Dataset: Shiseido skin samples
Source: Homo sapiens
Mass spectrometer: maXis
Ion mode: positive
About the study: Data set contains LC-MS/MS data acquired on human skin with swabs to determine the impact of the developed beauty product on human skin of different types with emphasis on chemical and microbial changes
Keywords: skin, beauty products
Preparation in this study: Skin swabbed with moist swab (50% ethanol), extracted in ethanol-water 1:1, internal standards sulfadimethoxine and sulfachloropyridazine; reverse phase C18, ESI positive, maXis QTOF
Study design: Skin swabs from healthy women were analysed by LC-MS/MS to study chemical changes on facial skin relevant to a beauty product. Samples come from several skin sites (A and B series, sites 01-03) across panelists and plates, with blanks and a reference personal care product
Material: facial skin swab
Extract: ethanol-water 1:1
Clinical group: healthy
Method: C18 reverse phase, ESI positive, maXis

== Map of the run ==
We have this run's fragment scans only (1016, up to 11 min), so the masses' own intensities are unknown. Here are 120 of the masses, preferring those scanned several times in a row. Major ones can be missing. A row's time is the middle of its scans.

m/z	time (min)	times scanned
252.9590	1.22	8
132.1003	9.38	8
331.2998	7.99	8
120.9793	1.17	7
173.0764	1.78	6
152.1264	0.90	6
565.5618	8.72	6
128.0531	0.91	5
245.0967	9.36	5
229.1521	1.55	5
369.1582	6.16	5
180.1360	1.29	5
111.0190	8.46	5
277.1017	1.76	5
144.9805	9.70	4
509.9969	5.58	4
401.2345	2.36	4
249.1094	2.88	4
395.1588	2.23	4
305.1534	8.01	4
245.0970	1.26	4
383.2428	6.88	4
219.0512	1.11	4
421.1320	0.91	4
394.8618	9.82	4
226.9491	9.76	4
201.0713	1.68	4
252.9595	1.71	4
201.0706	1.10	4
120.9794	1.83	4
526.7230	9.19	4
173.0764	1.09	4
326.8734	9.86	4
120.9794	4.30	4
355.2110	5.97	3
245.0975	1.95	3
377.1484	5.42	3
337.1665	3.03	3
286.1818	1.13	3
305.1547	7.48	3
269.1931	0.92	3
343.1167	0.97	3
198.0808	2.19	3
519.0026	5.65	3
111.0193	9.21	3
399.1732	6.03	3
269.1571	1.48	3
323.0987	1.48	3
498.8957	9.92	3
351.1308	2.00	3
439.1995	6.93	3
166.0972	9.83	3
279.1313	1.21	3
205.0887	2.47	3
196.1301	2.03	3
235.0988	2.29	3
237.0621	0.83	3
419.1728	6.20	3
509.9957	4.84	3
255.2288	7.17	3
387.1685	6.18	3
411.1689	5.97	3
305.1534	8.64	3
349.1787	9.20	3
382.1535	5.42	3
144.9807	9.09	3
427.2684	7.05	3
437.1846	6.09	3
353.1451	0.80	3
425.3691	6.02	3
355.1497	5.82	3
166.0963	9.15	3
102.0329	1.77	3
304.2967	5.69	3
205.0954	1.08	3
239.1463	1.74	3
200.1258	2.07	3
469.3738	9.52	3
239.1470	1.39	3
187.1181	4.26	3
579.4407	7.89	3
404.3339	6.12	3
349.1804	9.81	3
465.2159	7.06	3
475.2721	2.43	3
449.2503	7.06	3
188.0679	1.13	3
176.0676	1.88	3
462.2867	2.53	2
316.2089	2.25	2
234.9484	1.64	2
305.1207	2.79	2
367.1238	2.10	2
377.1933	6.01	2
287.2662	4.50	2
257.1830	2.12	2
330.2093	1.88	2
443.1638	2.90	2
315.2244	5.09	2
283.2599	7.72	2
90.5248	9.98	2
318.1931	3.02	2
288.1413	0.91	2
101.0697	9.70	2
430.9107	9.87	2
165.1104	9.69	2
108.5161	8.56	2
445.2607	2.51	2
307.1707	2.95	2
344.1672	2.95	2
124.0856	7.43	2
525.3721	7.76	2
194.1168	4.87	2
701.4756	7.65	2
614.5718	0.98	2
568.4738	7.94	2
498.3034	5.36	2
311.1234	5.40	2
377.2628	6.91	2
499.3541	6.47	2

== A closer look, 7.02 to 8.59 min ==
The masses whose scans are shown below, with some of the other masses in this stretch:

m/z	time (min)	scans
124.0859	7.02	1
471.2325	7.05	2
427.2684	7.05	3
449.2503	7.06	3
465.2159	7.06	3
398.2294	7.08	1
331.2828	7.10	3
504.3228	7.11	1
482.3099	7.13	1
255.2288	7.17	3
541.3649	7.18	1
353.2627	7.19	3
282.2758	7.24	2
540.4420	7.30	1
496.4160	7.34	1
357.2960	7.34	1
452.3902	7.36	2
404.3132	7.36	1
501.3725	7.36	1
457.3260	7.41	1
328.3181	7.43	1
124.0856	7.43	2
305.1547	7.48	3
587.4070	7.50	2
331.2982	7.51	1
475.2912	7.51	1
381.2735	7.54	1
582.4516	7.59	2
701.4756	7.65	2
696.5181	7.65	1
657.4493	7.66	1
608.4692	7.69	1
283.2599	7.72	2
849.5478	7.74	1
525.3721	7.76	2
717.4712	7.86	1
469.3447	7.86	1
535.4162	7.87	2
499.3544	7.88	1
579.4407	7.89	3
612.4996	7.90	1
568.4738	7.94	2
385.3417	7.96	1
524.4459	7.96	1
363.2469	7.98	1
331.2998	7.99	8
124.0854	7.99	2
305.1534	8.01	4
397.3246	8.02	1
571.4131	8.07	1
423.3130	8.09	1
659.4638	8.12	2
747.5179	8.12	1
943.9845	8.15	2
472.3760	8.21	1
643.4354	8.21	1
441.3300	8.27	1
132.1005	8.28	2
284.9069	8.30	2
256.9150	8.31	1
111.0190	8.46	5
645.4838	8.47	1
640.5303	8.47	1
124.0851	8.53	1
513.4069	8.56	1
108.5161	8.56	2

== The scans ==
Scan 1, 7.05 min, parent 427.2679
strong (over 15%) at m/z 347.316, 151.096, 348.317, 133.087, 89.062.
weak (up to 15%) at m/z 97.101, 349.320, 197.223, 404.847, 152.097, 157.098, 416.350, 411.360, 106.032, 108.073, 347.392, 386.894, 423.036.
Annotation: Tentatively 2-[2-(2-tetradecoxyethoxy)ethoxy]ethyl hydrogen sulfate, CCCCCCCCCCCCCCOCCOCCOCCOS(=O)(=O)O or a related isomer (C20H42O7S, [M+H]+). This scan alone may not settle the call. Estimated probability 0.56.
Assigned peaks: 347.316: C20H43O4+; 151.096: C6H15O4+; 133.087: C6H13O3+; 97.101: C7H13+; 89.062: C4H9O2+

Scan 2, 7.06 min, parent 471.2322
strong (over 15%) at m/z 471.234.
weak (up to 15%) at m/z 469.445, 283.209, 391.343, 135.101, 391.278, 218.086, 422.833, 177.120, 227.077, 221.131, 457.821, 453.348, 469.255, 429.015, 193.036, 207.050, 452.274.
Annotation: Comes out with scan 1, and the two masses fit one molecule, C20H42O7S, as [M+H]+ there and [M+2Na-H]+ here. Without that clue: Neutral losses: SO3 to 391.278. Low-mass fragments fit 135.101 C6H15O3+.

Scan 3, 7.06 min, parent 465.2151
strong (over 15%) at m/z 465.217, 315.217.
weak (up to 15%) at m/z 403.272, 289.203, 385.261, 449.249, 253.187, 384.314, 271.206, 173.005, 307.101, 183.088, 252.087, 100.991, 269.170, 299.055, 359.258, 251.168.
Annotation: Neutral losses: SO3 to 385.261.

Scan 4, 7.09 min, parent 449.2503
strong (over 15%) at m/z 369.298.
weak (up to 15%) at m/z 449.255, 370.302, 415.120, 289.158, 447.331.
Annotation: Comes out with scan 1, and together they fit one molecule, C20H42O7S, as [M+H]+ there and [M+Na]+ here. Tentatively 2-[2-(2-tetradecoxyethoxy)ethoxy]ethyl hydrogen sulfate, CCCCCCCCCCCCCCOCCOCCOCCOS(=O)(=O)O or a related isomer (C20H42O7S, [M+Na]+). Estimated probability 0.52.
Assigned peaks: 449.255: precursor; 369.298: C20H42NaO4+

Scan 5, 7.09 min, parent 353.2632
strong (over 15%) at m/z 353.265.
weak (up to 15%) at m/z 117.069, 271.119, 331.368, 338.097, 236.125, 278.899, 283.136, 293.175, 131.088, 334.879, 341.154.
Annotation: Ion formula probably C19H38NaO4+. Another ion of the same compound would help confirm this.

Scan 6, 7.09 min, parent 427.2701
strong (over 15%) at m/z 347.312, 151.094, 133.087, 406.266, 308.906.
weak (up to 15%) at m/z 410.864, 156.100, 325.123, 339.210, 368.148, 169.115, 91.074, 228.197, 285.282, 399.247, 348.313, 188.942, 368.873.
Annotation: The ion is C20H43O7S+. This scan alone may not settle the call. Much of the strong signal is not assigned to this ion.

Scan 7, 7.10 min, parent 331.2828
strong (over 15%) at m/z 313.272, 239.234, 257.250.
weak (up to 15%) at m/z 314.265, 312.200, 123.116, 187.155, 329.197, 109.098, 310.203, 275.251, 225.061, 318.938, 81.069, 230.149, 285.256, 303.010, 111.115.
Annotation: A weak lead: MG 16:0, C19H38O4, [M+H]+. Estimated probability 0.58.
Assigned peaks: 313.272: C19H37O3+; 257.250: C16H33O2+; 123.116: C9H15+; 111.115: C8H15+; 81.069: C6H9+

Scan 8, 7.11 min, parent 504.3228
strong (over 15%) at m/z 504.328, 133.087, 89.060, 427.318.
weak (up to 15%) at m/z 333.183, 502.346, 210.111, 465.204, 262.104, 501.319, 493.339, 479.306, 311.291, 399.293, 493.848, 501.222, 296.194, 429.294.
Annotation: Neutral losses: C2H5NO2 to 429.294. Low-mass fragments fit 89.060 C4H9O2+.

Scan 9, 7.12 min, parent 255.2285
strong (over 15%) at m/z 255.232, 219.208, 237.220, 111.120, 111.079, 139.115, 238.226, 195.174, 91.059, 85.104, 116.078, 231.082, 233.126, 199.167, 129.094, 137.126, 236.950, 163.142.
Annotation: Neutral losses: H2O to 237.220, 2 H2O to 219.208, C4H8 to 199.167.

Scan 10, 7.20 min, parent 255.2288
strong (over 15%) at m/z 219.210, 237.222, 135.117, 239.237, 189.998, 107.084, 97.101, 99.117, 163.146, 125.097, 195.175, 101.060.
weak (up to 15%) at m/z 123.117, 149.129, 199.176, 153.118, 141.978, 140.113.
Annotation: The ion is C16H31O2+. This scan alone may not settle the call. Estimated probability 0.91.
Assigned peaks: 237.222: C16H29O+; 219.210: C16H27+; 195.175: C13H23O+; 135.117: C10H15+; 125.097: C8H13O+; 123.117: C9H15+; 101.060: C5H9O2+; 99.117: C7H15+; 97.101: C7H13+

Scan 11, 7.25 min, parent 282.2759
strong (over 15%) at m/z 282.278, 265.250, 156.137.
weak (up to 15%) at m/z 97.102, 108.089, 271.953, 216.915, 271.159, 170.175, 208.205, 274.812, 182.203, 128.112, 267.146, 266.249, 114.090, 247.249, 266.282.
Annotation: Ion formula probably C18H36NO+. This scan alone may not settle the call.

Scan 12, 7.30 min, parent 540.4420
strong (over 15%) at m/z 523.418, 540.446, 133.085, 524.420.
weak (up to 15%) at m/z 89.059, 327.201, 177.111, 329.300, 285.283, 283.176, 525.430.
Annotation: Tentatively CCCCCCCCCCCCCCOCCOCCOCCOCCOCCOCCOCCO or a related isomer (C28H58O8, [M+NH4]+). Estimated probability 0.62.
Assigned peaks: 540.446: precursor; 523.418: C28H59O8+; 327.201: C14H31O8+; 283.176: C12H27O7+

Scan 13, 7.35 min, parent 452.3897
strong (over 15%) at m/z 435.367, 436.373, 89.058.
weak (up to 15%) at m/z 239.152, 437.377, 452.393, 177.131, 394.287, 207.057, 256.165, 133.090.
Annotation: Likely formula C24H50O6 ([M+NH4]+, ion C24H54NO6+). This scan alone may not settle the call. Estimated probability 0.81.
Possible structures for C24H50O6 [M+NH4]+ (probability): CCCCCCCCCCCCCCOCCOCCOCCOCCOCCO: 0.42; other: 0.58
Assigned peaks: 452.393: precursor; 435.367: C24H51O6+

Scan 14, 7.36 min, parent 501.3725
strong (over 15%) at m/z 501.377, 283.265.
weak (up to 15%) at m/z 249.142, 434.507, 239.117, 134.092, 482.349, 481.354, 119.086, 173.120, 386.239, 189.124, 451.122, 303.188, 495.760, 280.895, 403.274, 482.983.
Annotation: Ion formula probably C26H54NaO7+. Another ion of the same compound would help confirm this.

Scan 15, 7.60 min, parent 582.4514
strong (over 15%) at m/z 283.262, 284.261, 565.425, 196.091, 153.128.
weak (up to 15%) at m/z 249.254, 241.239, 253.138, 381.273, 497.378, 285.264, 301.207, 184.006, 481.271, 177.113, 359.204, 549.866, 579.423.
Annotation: The ion is C30H64NO9+. This scan alone may not settle the call. Estimated probability 0.96.
Assigned peaks: 284.261: C17H34NO2+; 283.262: C18H35O2+; 177.113: C8H17O4+; 153.128: C10H17O+

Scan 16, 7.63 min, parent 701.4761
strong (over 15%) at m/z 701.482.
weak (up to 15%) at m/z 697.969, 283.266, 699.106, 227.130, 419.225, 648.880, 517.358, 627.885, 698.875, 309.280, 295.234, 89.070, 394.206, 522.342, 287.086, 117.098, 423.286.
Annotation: Ion formula probably C36H70NaO11+. Another ion of the same compound would help confirm this.

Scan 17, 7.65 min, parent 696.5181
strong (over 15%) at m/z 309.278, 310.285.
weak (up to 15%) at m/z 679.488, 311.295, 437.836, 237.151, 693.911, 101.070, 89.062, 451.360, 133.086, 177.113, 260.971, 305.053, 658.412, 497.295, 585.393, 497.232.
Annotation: Likely formula C36H70O11 ([M+NH4]+, ion C36H74NO11+). This scan alone may not settle the call. Estimated probability 0.77.
Possible structures for C36H70O11 [M+NH4]+ (probability): CCCCCCCCC=CCCCCCCCC(=O)OCCOCCOCCOCCOCCOCCOCCOCCOCCO: 0.48; other: 0.52
Assigned peaks: 497.295: C23H45O11+; 451.360: C24H51O7+; 311.295: C20H39O2+; 309.278: C20H37O2+; 177.113: C8H17O4+; 133.086: C6H13O3+; 89.062: C4H9O2+

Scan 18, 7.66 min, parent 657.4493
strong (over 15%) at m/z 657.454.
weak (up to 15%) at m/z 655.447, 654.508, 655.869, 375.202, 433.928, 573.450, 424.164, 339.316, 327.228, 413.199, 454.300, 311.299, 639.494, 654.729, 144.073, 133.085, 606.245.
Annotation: Ion formula probably C34H66NaO10+. Another ion of the same compound would help confirm this.

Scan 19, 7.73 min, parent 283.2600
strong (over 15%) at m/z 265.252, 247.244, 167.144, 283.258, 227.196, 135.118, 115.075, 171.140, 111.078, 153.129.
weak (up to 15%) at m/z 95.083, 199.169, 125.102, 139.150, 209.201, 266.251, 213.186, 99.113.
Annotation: Ion formula probably C18H35O2+. This scan alone may not settle the call. Estimated probability 0.89.
Assigned peaks: 265.252: C18H33O+; 247.244: C18H31+; 213.186: C13H25O2+; 199.169: C12H23O2+; 171.140: C10H19O2+; 167.144: C11H19O+; 153.129: C10H17O+; 139.150: C10H19+; 135.118: C10H15+; 115.075: C6H11O2+

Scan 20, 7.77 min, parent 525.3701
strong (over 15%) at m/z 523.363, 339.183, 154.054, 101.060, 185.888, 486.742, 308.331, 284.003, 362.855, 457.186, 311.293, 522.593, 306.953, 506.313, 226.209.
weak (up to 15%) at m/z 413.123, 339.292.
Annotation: Ion formula probably C28H54NaO7+. This scan alone may not settle the call.

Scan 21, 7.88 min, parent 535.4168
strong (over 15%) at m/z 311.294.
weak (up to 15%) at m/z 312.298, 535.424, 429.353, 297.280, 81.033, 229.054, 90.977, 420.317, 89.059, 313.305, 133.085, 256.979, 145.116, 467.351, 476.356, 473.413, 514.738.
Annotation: Likely formula C29H58O8 ([M+H]+, ion C29H59O8+). This scan alone may not settle the call. Estimated probability 0.78.
Possible structures for C29H58O8 [M+H]+ (probability): CCCCCCCCCCCCCCCCCC(=O)OCCOCC(O)COCCOCCOCCO (in silico): 0.12; other: 0.88
Assigned peaks: 535.424: precursor; 311.294: C20H39O2+; 297.280: C19H37O2+; 81.033: C5H5O+

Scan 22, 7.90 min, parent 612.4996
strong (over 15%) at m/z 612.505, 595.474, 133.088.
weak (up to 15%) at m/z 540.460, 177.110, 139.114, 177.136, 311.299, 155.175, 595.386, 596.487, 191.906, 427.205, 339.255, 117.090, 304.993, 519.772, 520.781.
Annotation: Ion formula probably C32H70NO9+. This scan alone may not settle the call. Estimated probability 0.73.
Assigned peaks: 612.505: precursor; 595.474: C32H67O9+; 540.460: C32H62NO5+; 139.114: C9H15O+; 117.090: C6H13O2+

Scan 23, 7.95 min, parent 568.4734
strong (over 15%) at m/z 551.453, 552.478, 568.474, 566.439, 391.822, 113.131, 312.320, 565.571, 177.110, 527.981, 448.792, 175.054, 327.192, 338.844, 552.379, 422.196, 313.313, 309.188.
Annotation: Ion formula probably C30H66NO8+. This scan alone may not settle the call.

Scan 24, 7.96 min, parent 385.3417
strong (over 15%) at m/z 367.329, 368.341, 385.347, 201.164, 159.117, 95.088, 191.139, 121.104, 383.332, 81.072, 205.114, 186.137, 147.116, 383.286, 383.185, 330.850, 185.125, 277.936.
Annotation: Neutral losses: H2O to 367.329. Formula candidates: C22H45N2O3+, score 0.52. The first would be C22H44N2O3 as [M+H]+. Under C22H45N2O3+: peaks explained: 367.329 C22H43N2O2+, 201.164 C15H21+, 191.139 C8H19N2O3+, 159.117 C12H15+, 147.116 C11H15+.

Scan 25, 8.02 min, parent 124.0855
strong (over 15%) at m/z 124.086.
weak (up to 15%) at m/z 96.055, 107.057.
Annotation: Likely formula C6H9N3 ([M+H]+, ion C6H10N3+). This scan alone may not settle the call. Estimated probability 0.87.
Possible structures for C6H9N3 [M+H]+ (probability): 2-amino-4,6-dimethylpyrimidine, Cc1cc(C)nc(N)n1: 0.37; 2,5-dimethylpyrimidin-4-amine, Cc1ncc(C)c(N)n1: 0.04; other: 0.59
Assigned peaks: 124.086: precursor; 96.055: C4H6N3+

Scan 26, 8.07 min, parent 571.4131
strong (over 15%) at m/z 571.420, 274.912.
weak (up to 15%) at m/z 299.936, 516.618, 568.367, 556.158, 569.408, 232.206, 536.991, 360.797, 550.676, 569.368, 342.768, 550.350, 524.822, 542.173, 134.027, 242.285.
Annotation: Ion formula probably C30H60NaO8+. Another ion of the same compound would help confirm this.

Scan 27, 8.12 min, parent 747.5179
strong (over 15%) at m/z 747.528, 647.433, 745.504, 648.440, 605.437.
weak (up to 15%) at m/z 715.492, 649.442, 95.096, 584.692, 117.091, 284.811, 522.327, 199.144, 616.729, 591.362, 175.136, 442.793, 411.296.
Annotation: Neutral losses: CH4O to 715.492. Formula candidates: C42H71N2O9+, score 0.10.

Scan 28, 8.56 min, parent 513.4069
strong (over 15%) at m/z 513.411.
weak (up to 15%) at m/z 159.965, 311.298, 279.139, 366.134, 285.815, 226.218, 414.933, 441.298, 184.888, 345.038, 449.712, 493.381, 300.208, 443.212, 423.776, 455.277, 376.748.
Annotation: Ion formula probably C28H58NaO6+. Another ion of the same compound would help confirm this.

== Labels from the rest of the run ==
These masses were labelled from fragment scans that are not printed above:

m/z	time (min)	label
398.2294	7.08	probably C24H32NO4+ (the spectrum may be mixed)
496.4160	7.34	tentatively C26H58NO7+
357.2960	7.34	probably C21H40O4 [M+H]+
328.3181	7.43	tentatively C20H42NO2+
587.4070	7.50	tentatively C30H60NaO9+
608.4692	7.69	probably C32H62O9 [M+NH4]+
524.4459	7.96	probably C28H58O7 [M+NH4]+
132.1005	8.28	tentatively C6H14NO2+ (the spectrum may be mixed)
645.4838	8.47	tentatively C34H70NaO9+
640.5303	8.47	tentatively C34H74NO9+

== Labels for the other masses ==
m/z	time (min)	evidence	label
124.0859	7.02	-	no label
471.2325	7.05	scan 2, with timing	probably [M+2Na-H]+ of the molecule that gives 427.2684 (C20H42O7S), usually a lab contaminant
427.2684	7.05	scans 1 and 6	tentatively 2-[2-(2-tetradecoxyethoxy)ethoxy]ethyl hydrogen sulfate or an isomer, C20H42O7S [M+H]+, usually a lab contaminant
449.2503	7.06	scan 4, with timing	probably [M+Na]+ of the molecule that gives 427.2684 (C20H42O7S), usually a lab contaminant
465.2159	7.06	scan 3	no label
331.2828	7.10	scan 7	tentatively MG 16:0, C19H38O4 [M+H]+
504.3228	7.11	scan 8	no label
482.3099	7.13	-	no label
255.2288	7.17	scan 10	probably C16H31O2+
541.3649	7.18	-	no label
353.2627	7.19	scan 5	tentatively C19H38NaO4+
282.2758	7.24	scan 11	tentatively C18H36NO+
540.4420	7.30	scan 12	tentatively CCCCCCCCCCCCCCOCCOCCOCCOCCOCCOCCOCCO or an isomer, C28H58O8 [M+NH4]+, usually a lab contaminant
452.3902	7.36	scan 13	probably C24H50O6 [M+NH4]+
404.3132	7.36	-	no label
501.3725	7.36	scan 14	tentatively C26H54NaO7+
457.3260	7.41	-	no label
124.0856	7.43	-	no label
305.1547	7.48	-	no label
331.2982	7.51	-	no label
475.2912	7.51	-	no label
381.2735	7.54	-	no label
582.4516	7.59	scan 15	probably C30H64NO9+
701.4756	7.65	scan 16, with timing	probably [M+Na]+ of the molecule that gives 696.5181 (C36H70O11)
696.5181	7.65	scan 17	probably C36H70O11 [M+NH4]+
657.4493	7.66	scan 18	tentatively C34H66NaO10+
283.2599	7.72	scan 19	tentatively C18H35O2+
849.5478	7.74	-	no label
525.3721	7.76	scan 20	tentatively C28H54NaO7+
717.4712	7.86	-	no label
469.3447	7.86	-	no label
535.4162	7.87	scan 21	probably C29H58O8 [M+H]+
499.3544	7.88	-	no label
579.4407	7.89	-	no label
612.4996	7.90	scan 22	tentatively C32H70NO9+
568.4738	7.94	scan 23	tentatively C30H66NO8+
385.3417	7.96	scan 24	no label
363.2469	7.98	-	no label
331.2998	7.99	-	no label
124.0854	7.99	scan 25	probably C6H9N3 [M+H]+
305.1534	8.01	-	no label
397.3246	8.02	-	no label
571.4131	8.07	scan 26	tentatively C30H60NaO8+
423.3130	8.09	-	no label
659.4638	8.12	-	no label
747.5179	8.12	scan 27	no label
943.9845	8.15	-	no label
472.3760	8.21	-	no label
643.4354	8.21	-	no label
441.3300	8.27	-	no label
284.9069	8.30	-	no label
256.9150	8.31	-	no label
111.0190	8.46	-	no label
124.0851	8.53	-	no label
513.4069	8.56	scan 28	tentatively C28H58NaO6+
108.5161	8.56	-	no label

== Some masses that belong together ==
- At 7.05 min, 3 masses probably come from one molecule, tentatively 2-[2-(2-tetradecoxyethoxy)ethoxy]ethyl hydrogen sulfate or an isomer (C20H42O7S), usually a lab contaminant: 427.2684 [M+H]+, 449.2503 [M+Na]+ and 471.2325 [M+2Na-H]+.
- At 7.65 min, 2 masses probably come from one molecule, C36H70O11: 696.5181 [M+NH4]+ and 701.4756 [M+Na]+.